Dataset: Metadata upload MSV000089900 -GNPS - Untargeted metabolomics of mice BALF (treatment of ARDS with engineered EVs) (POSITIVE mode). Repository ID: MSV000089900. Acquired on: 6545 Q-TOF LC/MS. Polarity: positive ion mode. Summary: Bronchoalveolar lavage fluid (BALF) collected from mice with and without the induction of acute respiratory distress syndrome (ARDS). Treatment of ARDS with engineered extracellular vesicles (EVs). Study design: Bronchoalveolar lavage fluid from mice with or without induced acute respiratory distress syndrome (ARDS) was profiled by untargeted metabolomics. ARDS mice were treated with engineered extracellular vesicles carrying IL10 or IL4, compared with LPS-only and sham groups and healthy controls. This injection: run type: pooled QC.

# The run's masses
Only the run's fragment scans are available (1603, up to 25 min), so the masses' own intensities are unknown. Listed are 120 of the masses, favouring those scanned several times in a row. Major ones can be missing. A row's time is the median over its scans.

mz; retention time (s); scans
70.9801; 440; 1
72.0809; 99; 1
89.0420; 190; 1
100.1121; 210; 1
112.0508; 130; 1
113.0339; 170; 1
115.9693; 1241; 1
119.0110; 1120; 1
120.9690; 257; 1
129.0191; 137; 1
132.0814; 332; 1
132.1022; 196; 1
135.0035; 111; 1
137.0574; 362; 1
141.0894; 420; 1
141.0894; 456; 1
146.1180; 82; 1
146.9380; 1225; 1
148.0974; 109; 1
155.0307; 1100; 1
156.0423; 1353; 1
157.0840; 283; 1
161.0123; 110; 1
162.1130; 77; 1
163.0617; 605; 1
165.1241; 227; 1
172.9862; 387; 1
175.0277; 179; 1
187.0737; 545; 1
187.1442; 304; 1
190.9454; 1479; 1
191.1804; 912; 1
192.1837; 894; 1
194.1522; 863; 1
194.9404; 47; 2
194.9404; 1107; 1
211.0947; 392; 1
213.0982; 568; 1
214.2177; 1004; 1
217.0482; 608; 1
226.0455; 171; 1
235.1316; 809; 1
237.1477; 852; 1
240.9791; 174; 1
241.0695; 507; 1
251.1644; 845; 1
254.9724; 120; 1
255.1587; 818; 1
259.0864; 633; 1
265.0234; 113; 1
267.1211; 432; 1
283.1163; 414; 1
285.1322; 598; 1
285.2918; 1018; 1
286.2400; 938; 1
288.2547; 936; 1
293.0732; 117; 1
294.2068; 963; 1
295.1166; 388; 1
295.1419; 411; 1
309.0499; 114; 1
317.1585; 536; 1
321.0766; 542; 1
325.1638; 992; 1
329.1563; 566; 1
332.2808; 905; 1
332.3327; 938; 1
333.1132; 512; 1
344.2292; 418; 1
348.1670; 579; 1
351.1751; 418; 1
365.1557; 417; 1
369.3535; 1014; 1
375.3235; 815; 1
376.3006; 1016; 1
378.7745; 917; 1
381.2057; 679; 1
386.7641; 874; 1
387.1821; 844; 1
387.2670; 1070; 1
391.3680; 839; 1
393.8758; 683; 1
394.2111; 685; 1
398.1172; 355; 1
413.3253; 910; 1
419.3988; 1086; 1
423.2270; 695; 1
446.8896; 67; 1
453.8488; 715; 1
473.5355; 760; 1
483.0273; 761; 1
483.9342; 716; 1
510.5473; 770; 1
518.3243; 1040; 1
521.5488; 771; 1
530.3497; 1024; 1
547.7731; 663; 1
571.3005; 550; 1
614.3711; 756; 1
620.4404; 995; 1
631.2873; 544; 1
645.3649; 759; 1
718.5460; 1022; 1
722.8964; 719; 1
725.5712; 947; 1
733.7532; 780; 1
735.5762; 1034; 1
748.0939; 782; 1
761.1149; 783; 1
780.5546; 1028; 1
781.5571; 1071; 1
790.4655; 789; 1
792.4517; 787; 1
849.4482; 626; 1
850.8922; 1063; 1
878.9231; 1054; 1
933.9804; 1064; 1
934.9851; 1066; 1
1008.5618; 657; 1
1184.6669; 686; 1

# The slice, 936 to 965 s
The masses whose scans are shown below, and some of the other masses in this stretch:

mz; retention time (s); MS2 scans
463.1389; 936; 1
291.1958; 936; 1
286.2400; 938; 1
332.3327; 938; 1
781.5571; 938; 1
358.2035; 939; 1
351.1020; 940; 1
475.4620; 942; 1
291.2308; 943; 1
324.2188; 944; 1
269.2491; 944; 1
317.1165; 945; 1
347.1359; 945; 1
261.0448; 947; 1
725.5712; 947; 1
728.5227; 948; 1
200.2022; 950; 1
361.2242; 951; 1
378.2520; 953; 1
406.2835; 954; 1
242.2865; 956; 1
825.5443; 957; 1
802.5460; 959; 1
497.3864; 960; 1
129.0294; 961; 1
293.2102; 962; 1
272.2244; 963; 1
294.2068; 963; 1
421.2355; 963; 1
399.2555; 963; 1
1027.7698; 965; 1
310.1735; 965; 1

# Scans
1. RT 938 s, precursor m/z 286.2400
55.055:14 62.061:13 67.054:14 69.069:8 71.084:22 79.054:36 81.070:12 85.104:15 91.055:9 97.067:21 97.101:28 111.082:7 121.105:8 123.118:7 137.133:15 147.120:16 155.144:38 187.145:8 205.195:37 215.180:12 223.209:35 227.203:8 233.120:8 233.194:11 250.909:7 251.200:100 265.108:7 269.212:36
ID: Ion formula probably C16H32NO3+. (p = 0.87).
Peak formulas, by exact mass: m/z 269.212 C16H29O3+ (NH3 lost) | m/z 251.200 C16H27O2+ (H2O + NH3 lost) | m/z 215.180 C16H23+ | m/z 205.195 C15H25+ | m/z 155.144 C10H19O+ (C6H13NO2 lost) | m/z 137.133 C10H17+ (C6H15NO3 lost) | m/z 97.101 C7H13+ (C9H19NO3 lost) | m/z 91.055 C7H7+ | m/z 81.070 C6H9+ | m/z 79.054 C6H7+ | m/z 67.054 C5H7+ | m/z 55.055 C4H7+

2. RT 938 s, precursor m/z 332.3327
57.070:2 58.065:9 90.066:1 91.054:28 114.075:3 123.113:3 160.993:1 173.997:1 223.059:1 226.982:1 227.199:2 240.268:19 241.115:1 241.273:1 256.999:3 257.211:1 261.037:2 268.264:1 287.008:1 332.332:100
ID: Tentatively Benzyl-dimethyl-tetradecylammonium, CCCCCCCCCCCCCC[N+](C)(C)Cc1ccccc1 or a related isomer (C23H42N, [M]+). The call may need more than this one scan. (p = 0.63).
Peak formulas, by exact mass: m/z 332.332 precursor | m/z 240.268 C16H34N+ (C7H8 lost) | m/z 91.054 C7H7+ | m/z 58.065 C3H8N+ | m/z 57.070 C4H9+

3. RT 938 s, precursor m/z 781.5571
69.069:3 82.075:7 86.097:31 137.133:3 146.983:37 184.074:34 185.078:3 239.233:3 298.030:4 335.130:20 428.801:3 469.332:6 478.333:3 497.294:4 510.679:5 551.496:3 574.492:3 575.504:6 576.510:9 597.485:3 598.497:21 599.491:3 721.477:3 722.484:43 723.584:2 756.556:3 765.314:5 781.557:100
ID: Precursor loses C3H9N to 722.484.

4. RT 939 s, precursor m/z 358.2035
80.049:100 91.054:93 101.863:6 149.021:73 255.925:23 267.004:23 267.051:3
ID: Ion formula probably C21H28NO4+. (p = 0.85).
Peak formulas, by exact mass: m/z 91.054 C7H7+ | m/z 80.049 C5H6N+

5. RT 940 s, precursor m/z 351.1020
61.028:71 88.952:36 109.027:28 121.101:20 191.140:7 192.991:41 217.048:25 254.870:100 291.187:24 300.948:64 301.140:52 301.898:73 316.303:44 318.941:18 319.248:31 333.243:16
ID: No confident match or formula.

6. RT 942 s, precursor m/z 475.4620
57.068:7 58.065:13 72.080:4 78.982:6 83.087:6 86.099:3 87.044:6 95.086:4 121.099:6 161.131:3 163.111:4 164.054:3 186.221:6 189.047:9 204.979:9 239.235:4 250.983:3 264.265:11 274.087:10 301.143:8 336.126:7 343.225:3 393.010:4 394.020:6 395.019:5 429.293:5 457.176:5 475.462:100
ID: Not annotated.

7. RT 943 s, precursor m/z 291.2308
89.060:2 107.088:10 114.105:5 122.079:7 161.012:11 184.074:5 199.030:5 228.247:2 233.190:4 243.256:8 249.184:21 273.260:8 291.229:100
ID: The ion is C17H32NaO2+. Another ion of the same compound would help confirm this.

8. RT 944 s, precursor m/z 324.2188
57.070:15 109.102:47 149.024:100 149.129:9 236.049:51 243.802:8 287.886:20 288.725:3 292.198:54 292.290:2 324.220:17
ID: Ion formula probably C18H30NO4+. (p = 0.77).
Peak formulas, by exact mass: m/z 324.220 precursor | m/z 149.024 C8H5O3+ | m/z 109.102 C8H13+ | m/z 57.070 C4H9+

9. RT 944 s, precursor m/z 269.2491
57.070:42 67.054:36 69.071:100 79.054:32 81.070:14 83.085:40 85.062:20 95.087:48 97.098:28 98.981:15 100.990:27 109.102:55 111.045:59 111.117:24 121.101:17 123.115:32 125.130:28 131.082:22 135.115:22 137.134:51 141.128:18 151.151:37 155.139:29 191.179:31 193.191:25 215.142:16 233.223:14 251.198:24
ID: The ion is C17H33O2+.

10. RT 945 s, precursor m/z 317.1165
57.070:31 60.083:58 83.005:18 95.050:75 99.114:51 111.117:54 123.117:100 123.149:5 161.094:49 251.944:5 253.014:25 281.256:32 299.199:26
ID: Unassigned.

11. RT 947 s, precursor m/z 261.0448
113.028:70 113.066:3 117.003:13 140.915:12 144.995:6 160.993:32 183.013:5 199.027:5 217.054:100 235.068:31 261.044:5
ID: Likely calcium adduct ion: CaC12H13O4+. (p = 0.82)

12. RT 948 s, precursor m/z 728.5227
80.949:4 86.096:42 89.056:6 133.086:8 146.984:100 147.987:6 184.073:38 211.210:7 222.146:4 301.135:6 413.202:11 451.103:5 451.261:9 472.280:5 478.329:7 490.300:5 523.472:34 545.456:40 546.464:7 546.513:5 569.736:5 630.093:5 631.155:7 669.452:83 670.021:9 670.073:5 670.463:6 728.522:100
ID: C38H76NNaO8P+; most likely C38H76NO8P as [M+Na]+. No structure assigned. (p = 0.71). Likely class: Glycerophospholipids.
Peak formulas, by exact mass: m/z 728.522 precursor | m/z 669.452 C35H67NaO8P+ (C3H9N lost) | m/z 472.280 C22H44NNaO6P+ | m/z 222.146 C11H21NNaO2+ | m/z 146.984 C4H4O4P+ | m/z 86.096 C5H12N+

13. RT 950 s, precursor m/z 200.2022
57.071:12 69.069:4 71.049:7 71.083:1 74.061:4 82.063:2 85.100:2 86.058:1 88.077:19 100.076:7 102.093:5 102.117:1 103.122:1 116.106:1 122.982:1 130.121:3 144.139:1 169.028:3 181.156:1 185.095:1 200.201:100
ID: Ion formula probably C12H26NO+. A better scan would help confirm this. (p = 0.80).
Peak formulas, by exact mass: m/z 200.201 precursor | m/z 100.076 C5H10NO+ (C7H16 lost) | m/z 88.077 C4H10NO+ (C8H16 lost) | m/z 74.061 C3H8NO+ (C9H18 lost) | m/z 71.049 C4H7O+ (C8H19N lost) | m/z 69.069 C5H9+ (C7H17NO lost)

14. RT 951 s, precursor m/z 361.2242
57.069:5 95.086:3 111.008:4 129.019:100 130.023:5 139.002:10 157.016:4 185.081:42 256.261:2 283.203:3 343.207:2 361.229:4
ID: [M+H]+, C18H32O7, CCCCOC(=O)CC(O)(CC(=O)OCCCC)C(=O)OCCCC, Tributyl citrate [level 2]. (Organic acids and derivatives / Carboxylic acids and derivatives).
Peak formulas, by exact mass: m/z 185.081 C9H13O4+ (C9H20O3 lost) | m/z 129.019 C5H5O4+ | m/z 111.008 C5H3O3+

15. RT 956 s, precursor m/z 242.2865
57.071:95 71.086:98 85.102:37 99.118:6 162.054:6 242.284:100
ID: The ion is C16H36N+. (p = 1.00). Likely class: Organonitrogen compounds.
Peak formulas, by exact mass: m/z 242.284 precursor | m/z 85.102 C6H13+ (C10H23N lost) | m/z 71.086 C5H11+ (C11H25N lost) | m/z 57.071 C4H9+ (C12H27N lost)

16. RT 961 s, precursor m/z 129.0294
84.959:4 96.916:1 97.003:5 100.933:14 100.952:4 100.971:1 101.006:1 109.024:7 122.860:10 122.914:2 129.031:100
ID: Reads as inorganic or metal-containing ion. (p = 0.80)

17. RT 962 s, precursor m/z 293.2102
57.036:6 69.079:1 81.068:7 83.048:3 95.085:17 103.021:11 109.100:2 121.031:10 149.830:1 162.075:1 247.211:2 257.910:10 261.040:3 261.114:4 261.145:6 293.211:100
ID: The ion is C16H30NaO3+. Another ion of the same compound would help confirm this.

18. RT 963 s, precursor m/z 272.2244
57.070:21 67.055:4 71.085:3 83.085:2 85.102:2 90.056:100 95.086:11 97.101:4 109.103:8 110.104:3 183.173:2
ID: The ion is C15H30NO3+. (p = 1.00). Likely class: Carboxylic acids and derivatives.
Peak formulas, by exact mass: m/z 97.101 C7H13+ (C8H17NO3 lost) | m/z 95.086 C7H11+ (C8H19NO3 lost) | m/z 90.056 C3H8NO2+ (C12H22O lost) | m/z 57.070 C4H9+

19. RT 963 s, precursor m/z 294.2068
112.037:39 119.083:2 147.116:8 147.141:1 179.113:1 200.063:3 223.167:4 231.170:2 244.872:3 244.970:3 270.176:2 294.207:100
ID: Tentatively the lipid FA 12:0 amide of alanine (C15H29NO3, [M+Na]+). Another ion of the same compound would help confirm this. (p = 0.60).
Peak formulas, by exact mass: m/z 294.207 precursor | m/z 223.167 C12H24NaO2+ (C3H5NO lost) | m/z 112.037 C3H7NNaO2+ (C12H22O lost)

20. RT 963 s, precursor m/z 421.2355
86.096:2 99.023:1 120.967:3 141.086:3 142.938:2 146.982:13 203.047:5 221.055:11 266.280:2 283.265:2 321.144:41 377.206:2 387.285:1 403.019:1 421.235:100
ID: C18H39NaO7P+; most likely C18H39O7P as [M+Na]+. No structure assigned. (p = 0.97). Likely class: Organic phosphoric acids and derivatives.
Ranked candidates for C18H39O7P [M+Na]+: Tri(butoxyethyl)phosphate, CCCCOCCOP(=O)(OCCOCCCC)OCCOCCCC 17% | something else 83%
Peak formulas, by exact mass: m/z 421.235 precursor | m/z 377.206 C16H35NaO6P+ (C2H4O lost) | m/z 321.144 C12H27NaO6P+ (C6H12O lost) | m/z 221.055 C6H15NaO5P+ | m/z 146.982 C2H5NaO4P+

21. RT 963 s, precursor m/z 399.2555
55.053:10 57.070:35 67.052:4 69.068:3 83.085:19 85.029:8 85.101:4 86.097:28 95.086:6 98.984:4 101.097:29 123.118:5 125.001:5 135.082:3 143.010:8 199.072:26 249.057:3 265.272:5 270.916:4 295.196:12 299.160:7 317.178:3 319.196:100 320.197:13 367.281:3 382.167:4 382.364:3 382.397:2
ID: Comes out with scan 20, and together they fit one molecule, C18H39O7P, as [M+Na]+ there and [M+H]+ here. Without that clue: No confident match or formula.

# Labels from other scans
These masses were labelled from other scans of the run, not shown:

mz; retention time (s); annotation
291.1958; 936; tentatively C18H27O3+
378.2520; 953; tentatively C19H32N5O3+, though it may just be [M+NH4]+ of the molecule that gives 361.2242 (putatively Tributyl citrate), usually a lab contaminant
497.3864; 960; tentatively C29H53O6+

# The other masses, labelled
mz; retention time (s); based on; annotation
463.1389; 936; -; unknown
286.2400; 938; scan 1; tentatively C16H32NO3+
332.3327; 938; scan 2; tentatively Benzyl-dimethyl-tetradecylammonium or an isomer, C23H42N [M]+, usually a lab contaminant
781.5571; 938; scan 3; unknown
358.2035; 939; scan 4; tentatively C21H28NO4+
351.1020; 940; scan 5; unknown
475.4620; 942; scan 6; unknown
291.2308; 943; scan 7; probably C17H32NaO2+
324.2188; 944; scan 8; tentatively C18H30NO4+
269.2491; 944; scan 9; probably C17H33O2+
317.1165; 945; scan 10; unknown
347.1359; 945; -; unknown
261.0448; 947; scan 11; probably a calcium adduct ion
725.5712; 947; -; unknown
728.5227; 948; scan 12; probably C38H76NO8P [M+Na]+
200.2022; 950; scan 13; tentatively C12H26NO+
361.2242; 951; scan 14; putatively Tributyl citrate, C18H32O7 [M+H]+, usually a lab contaminant
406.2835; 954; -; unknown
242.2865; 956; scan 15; C16H36N+
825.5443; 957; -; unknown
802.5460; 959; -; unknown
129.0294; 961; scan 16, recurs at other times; probably an inorganic or metal-containing ion (perhaps background, or a peak's tail)
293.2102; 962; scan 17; probably C16H30NaO3+
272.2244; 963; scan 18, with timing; probably [M+H]+ of the molecule that gives 294.2068 (tentatively FA 12:0 amide of alanine)
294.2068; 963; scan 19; tentatively FA 12:0 amide of alanine, C15H29NO3 [M+Na]+
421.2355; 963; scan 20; probably C18H39O7P [M+Na]+
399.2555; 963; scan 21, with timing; probably [M+H]+ of the molecule that gives 421.2355 (C18H39O7P)
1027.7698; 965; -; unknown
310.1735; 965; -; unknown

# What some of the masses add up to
- At 963 s, 2 masses probably come from one molecule, tentatively FA 12:0 amide of alanine (C15H29NO3): 294.2068 [M+Na]+ and 272.2244 [M+H]+.
- At 963 s, 2 masses probably come from one molecule, C18H39O7P: 421.2355 [M+Na]+ and 399.2555 [M+H]+.